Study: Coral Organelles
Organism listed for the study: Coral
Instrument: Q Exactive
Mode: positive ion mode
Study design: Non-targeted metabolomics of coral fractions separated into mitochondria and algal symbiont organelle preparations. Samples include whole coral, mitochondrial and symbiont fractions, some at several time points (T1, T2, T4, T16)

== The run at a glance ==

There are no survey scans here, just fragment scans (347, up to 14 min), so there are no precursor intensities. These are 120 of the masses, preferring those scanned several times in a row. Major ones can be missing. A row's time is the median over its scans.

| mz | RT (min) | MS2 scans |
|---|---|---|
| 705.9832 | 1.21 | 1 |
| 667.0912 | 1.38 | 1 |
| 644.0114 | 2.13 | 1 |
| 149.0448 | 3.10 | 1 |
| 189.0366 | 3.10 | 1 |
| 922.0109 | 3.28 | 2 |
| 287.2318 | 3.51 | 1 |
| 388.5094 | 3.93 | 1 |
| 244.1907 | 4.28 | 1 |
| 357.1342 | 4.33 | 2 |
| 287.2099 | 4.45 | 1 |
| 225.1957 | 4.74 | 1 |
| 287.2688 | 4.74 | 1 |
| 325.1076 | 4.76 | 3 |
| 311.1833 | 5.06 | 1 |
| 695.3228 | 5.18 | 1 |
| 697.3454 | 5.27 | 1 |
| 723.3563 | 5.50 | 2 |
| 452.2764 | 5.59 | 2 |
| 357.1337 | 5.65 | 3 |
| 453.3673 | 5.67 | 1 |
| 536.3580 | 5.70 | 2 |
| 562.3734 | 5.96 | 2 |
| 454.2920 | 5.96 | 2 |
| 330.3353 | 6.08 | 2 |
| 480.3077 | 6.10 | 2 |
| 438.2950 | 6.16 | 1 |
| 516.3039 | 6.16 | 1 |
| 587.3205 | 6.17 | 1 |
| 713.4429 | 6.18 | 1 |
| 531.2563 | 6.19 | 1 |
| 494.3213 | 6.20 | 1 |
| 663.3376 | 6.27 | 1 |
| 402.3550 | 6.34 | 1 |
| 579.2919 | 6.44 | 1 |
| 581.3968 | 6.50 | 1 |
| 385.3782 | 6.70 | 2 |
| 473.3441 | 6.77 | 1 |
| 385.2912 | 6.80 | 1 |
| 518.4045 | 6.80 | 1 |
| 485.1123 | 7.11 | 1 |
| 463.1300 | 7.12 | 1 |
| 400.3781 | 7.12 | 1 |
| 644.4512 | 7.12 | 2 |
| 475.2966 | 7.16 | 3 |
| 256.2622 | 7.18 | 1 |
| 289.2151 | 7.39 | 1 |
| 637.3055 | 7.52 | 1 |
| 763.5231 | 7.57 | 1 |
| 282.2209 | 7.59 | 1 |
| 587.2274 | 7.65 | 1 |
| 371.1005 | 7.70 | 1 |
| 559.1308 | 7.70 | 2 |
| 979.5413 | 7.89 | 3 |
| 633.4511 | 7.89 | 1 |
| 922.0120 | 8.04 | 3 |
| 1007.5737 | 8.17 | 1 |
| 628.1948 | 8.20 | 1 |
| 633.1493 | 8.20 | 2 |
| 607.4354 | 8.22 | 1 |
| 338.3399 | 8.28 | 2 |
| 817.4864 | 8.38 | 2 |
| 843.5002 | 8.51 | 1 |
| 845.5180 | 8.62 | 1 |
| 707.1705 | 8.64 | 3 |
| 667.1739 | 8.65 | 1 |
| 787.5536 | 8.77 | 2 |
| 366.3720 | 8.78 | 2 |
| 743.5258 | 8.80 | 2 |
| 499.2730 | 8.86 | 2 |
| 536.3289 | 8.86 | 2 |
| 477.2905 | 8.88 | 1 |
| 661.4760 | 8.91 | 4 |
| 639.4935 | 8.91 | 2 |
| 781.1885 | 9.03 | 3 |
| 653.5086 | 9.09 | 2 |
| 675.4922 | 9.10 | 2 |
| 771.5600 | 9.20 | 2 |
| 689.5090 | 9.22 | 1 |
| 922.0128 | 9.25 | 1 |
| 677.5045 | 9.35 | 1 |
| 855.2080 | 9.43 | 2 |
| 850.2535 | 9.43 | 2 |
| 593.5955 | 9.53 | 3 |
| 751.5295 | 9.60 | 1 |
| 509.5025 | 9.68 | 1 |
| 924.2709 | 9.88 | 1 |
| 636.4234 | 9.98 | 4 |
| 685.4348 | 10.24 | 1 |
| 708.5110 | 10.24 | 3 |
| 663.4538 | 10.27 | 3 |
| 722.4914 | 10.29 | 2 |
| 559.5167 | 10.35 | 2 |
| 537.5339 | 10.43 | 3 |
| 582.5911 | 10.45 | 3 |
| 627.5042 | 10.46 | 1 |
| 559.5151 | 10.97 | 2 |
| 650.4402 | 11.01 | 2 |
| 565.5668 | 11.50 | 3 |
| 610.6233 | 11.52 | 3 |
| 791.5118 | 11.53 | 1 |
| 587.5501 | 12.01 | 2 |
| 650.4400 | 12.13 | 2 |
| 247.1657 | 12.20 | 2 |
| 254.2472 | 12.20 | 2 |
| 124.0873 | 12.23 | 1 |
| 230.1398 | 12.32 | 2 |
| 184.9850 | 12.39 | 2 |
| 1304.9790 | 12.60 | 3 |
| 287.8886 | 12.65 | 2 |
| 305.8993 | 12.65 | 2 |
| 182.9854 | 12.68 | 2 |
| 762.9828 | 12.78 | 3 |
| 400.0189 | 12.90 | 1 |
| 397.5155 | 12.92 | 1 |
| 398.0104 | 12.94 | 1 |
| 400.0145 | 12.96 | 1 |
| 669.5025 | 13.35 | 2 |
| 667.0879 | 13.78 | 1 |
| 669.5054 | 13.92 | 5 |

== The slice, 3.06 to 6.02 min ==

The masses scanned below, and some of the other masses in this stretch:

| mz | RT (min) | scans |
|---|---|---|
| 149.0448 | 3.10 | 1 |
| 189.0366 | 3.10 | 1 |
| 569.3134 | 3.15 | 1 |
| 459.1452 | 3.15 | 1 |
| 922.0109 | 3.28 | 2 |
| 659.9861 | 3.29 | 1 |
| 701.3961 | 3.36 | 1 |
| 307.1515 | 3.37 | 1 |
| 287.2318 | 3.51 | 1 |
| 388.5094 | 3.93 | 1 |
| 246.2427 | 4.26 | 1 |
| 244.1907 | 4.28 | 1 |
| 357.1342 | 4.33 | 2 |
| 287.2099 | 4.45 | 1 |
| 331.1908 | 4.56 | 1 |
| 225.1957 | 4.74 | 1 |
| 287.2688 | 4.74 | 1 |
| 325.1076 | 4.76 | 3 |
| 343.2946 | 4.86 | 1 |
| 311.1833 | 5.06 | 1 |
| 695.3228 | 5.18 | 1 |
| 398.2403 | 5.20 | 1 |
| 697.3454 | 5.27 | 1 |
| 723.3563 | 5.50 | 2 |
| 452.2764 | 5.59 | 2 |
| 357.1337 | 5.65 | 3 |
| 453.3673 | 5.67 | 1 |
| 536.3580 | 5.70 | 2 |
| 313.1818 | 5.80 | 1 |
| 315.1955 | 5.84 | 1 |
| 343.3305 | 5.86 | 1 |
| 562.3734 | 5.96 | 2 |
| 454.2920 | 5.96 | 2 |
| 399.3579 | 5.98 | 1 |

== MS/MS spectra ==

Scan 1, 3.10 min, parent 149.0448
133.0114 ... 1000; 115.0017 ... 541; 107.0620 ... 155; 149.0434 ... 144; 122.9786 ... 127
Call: Ion formula probably C5H9O5+. Some main peaks are unassigned, so the spectrum may be mixed.

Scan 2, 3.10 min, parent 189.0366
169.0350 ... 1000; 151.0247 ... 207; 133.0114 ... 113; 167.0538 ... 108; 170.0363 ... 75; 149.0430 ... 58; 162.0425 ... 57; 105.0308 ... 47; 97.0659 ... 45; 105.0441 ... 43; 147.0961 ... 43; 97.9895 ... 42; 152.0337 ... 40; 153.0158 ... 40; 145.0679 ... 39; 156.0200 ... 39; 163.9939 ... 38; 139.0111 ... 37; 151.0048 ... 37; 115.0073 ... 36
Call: Ion formula probably C5H10NaO6+. This ion alone may not settle the call. Some main peaks are unassigned, so the spectrum may be mixed.

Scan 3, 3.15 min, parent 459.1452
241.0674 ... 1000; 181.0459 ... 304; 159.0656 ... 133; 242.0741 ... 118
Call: The ion is C18H28NaO12+.

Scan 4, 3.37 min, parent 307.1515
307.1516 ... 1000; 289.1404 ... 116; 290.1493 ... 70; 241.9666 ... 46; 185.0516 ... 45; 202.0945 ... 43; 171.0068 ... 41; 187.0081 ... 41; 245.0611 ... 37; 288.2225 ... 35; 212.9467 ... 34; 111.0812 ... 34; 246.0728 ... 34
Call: Ion formula probably C15H24NaO5+.

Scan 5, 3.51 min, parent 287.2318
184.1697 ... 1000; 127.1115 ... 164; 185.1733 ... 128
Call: Likely carboxymethyl-dimethyl-[3-(octanoylamino)propyl]azanium, CCCCCCCC(=O)NCCC[N+](C)(C)CC(=O)[O-] (C15H30N2O3, [M+H]+).
Assigned peaks: 184.1697 C11H22NO+; 127.1115 C8H15O+
Candidates for C15H30N2O3 [M+H]+, with the chance of each: 0.82 carboxymethyl-dimethyl-[3-(octanoylamino)propyl]azanium, CCCCCCCC(=O)NCCC[N+](C)(C)CC(=O)[O-]; 0.18 not listed

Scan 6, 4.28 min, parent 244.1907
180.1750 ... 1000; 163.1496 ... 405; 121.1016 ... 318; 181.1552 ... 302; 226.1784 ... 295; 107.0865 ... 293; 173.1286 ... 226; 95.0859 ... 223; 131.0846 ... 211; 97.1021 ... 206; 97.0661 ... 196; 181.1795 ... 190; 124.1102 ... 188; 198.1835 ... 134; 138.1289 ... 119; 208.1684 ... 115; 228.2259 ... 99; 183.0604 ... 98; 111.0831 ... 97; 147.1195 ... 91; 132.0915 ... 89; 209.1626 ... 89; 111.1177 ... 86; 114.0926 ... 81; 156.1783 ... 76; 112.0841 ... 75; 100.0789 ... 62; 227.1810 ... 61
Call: Ion formula probably C13H26NO3+. This scan alone may not settle the call.

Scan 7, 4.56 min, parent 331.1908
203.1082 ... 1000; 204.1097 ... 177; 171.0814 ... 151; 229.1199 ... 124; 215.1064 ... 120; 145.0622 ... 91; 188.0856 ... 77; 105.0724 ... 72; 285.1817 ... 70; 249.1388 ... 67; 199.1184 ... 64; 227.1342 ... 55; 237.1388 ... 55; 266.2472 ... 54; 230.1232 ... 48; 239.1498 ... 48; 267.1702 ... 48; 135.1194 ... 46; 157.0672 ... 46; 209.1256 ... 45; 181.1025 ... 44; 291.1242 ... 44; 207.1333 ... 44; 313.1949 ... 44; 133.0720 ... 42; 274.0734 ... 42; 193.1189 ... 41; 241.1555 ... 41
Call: Ion C20H27O4+, likely [M+H]+ of C20H26O4; structure open.

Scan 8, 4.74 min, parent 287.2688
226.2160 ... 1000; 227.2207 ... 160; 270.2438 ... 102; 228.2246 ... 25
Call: Ion C16H35N2O2+, likely [M+H]+ of C16H34N2O2; structure open. This scan alone may not settle the call.
Assigned peaks: 270.2438 C16H32NO2+; 226.2160 C14H28NO+
Candidates for C16H34N2O2 [M+H]+, with the chance of each: 0.32 N-[2-(2-hydroxyethylamino)ethyl]dodecanamide, CCCCCCCCCCCC(=O)NCCNCCO; 0.68 not listed

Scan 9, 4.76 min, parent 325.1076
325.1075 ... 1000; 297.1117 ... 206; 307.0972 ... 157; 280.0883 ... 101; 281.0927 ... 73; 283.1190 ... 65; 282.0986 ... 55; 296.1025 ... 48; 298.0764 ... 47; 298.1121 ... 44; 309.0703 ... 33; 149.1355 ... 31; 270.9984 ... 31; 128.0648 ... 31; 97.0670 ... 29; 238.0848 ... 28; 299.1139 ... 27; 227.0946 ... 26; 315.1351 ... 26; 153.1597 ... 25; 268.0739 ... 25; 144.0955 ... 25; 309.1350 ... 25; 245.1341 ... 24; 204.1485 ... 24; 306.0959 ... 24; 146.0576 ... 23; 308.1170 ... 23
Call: Ion formula probably C19H17O5+.

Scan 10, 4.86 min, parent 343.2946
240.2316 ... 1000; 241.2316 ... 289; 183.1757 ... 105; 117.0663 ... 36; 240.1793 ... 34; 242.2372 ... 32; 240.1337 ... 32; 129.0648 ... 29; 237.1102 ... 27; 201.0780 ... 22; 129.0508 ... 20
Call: Ion formula probably C19H39N2O3+. This scan alone may not settle the call.
Assigned peaks: 240.2316 C15H30NO+

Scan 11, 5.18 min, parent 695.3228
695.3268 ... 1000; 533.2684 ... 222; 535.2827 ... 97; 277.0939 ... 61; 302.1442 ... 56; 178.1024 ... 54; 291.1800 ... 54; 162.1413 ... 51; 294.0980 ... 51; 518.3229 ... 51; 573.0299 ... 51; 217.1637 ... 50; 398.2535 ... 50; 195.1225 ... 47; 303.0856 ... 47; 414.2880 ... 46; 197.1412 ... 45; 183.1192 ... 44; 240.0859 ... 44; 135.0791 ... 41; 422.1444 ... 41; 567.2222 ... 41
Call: Ion formula probably C33H52NaO14+. This scan alone may not settle the call.

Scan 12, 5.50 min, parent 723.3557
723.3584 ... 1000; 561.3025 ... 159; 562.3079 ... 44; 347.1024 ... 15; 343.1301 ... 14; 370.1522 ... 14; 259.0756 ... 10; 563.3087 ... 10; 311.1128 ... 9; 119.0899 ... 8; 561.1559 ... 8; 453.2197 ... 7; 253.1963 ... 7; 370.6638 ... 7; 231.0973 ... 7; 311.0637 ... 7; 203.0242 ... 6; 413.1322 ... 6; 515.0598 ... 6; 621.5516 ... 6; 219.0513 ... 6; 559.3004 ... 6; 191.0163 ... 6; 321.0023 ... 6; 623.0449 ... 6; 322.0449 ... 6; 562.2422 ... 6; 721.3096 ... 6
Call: Ion C35H56NaO14+, likely [M+Na]+ of C35H56O14; structure open. This scan alone may not settle the call.
Assigned peaks: 723.3584 precursor; 561.3025 C29H46NaO9+; 311.1128 C15H19O7+; 259.0756 C18H11O2+; 253.1963 C19H25+

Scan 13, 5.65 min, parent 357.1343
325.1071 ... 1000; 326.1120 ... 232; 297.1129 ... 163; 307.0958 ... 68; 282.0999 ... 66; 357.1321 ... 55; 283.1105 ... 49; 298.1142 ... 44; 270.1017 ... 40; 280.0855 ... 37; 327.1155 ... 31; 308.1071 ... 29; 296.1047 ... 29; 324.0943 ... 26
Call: Ion formula probably C20H21O6+. This scan alone may not settle the call.
Assigned peaks: 357.1321 precursor; 325.1071 C19H17O5+; 307.0958 C19H15O4+; 297.1129 C18H17O4+

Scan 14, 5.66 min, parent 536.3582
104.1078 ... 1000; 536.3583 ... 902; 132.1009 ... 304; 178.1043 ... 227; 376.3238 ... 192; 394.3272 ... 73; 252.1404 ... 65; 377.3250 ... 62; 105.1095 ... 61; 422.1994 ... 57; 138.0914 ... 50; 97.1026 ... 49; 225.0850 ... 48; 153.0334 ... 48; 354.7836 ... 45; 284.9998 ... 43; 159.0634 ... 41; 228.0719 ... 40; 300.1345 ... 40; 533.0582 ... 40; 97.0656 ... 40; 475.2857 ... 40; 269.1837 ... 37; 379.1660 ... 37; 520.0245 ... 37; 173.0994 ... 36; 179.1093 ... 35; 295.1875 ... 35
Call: [M+H]+ of C30H49NO7; a weak lead is LDGCC 20:5, CCC=CCC=CCC=CCC=CCC=CCCCC(=O)OCC(O)COC(OCC[N+](C)(C)C)C(=O)[O-] or something close to it.
Assigned peaks: 536.3583 precursor; 138.0914 C8H12NO+; 104.1078 C5H14NO+
Candidates for C30H49NO7 [M+H]+, with the chance of each: 0.16 LDGCC 20:5, CCC=CCC=CCC=CCC=CCC=CCCCC(=O)OCC(O)COC(OCC[N+](C)(C)C)C(=O)[O-]; 0.84 not listed

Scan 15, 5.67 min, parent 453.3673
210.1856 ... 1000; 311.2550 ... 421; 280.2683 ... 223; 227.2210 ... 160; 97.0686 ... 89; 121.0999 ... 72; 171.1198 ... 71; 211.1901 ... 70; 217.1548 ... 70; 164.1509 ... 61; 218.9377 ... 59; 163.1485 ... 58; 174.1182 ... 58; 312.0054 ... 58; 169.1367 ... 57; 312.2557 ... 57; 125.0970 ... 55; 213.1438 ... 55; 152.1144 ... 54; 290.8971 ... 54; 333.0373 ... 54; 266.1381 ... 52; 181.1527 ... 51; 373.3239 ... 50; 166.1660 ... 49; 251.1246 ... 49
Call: Ion formula probably C26H49N2O4+. This scan alone may not settle the call.
Assigned peaks: 217.1548 C10H21N2O3+; 210.1856 C13H24NO+; 163.1485 C12H19+; 125.0970 C8H13O+

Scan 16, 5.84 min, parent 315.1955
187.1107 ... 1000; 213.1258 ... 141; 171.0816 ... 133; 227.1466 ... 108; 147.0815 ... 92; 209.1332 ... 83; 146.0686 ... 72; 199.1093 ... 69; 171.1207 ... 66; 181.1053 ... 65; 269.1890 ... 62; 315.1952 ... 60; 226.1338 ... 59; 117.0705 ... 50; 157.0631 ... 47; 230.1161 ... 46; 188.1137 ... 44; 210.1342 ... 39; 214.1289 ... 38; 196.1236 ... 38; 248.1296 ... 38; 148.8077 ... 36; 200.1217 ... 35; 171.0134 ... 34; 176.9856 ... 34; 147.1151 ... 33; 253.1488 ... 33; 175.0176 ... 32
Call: Ion formula probably C20H27O3+. This scan alone may not settle the call.

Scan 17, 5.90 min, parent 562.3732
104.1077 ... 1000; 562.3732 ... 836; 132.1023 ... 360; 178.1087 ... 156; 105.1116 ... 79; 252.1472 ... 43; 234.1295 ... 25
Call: [M+H]+ of C32H51NO7; probably LDGCC 22:6, CCC=CCC=CCC=CCC=CCC=CCC=CCCC(=O)OCC(O)COC(OCC[N+](C)(C)C)C(=O)[O-] or a near isomer.
Assigned peaks: 562.3732 precursor; 132.1023 C6H14NO2+; 104.1077 C5H14NO+

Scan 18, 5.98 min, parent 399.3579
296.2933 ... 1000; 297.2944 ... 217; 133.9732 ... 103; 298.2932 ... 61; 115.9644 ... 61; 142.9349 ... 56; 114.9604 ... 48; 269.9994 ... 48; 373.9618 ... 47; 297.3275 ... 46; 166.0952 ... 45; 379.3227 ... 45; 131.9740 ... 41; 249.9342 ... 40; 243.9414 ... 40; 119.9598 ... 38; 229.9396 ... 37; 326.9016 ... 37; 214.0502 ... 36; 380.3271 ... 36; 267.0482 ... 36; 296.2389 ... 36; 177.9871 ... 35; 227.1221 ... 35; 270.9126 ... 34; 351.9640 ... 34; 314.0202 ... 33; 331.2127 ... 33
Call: The ion is C23H47N2O3+. This scan alone may not settle the call.

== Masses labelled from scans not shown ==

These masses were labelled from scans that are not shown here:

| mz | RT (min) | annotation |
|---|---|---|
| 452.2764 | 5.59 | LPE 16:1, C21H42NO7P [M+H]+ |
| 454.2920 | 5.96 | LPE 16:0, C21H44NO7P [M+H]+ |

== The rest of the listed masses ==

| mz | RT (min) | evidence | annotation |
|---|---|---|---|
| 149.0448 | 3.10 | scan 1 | tentatively C5H9O5+ (the spectrum may be mixed) |
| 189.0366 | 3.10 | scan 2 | tentatively C5H10NaO6+ (the spectrum may be mixed) |
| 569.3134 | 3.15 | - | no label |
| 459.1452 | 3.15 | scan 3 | probably C18H28NaO12+ |
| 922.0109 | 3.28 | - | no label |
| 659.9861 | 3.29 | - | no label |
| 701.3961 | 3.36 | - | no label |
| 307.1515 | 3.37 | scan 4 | tentatively C15H24NaO5+ |
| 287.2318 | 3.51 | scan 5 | likely carboxymethyl-dimethyl-[3-(octanoylamino)propyl]azanium, C15H30N2O3 [M+H]+, usually a lab contaminant |
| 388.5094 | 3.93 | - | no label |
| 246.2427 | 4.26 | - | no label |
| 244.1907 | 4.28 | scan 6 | tentatively C13H26NO3+ |
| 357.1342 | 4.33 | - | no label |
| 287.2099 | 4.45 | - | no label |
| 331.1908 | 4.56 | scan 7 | probably C20H26O4 [M+H]+ |
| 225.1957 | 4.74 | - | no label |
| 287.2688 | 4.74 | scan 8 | probably C16H34N2O2 [M+H]+ |
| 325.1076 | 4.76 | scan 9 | tentatively C19H17O5+ |
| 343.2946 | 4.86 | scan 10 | tentatively C19H39N2O3+ |
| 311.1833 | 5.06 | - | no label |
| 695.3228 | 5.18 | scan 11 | tentatively C33H52NaO14+ |
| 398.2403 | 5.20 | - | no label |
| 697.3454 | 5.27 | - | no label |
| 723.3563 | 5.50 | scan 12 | probably C35H56O14 [M+Na]+ |
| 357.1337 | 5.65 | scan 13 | tentatively C20H21O6+ |
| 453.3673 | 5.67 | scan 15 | tentatively C26H49N2O4+ |
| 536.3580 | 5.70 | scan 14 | tentatively LDGCC 20:5 or an isomer, C30H49NO7 [M+H]+ |
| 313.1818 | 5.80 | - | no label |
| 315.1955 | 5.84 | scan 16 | tentatively C20H27O3+ |
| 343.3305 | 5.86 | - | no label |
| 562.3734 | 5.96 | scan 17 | likely LDGCC 22:6 or an isomer, C32H51NO7 [M+H]+ |
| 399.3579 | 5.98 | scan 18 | probably C23H47N2O3+ |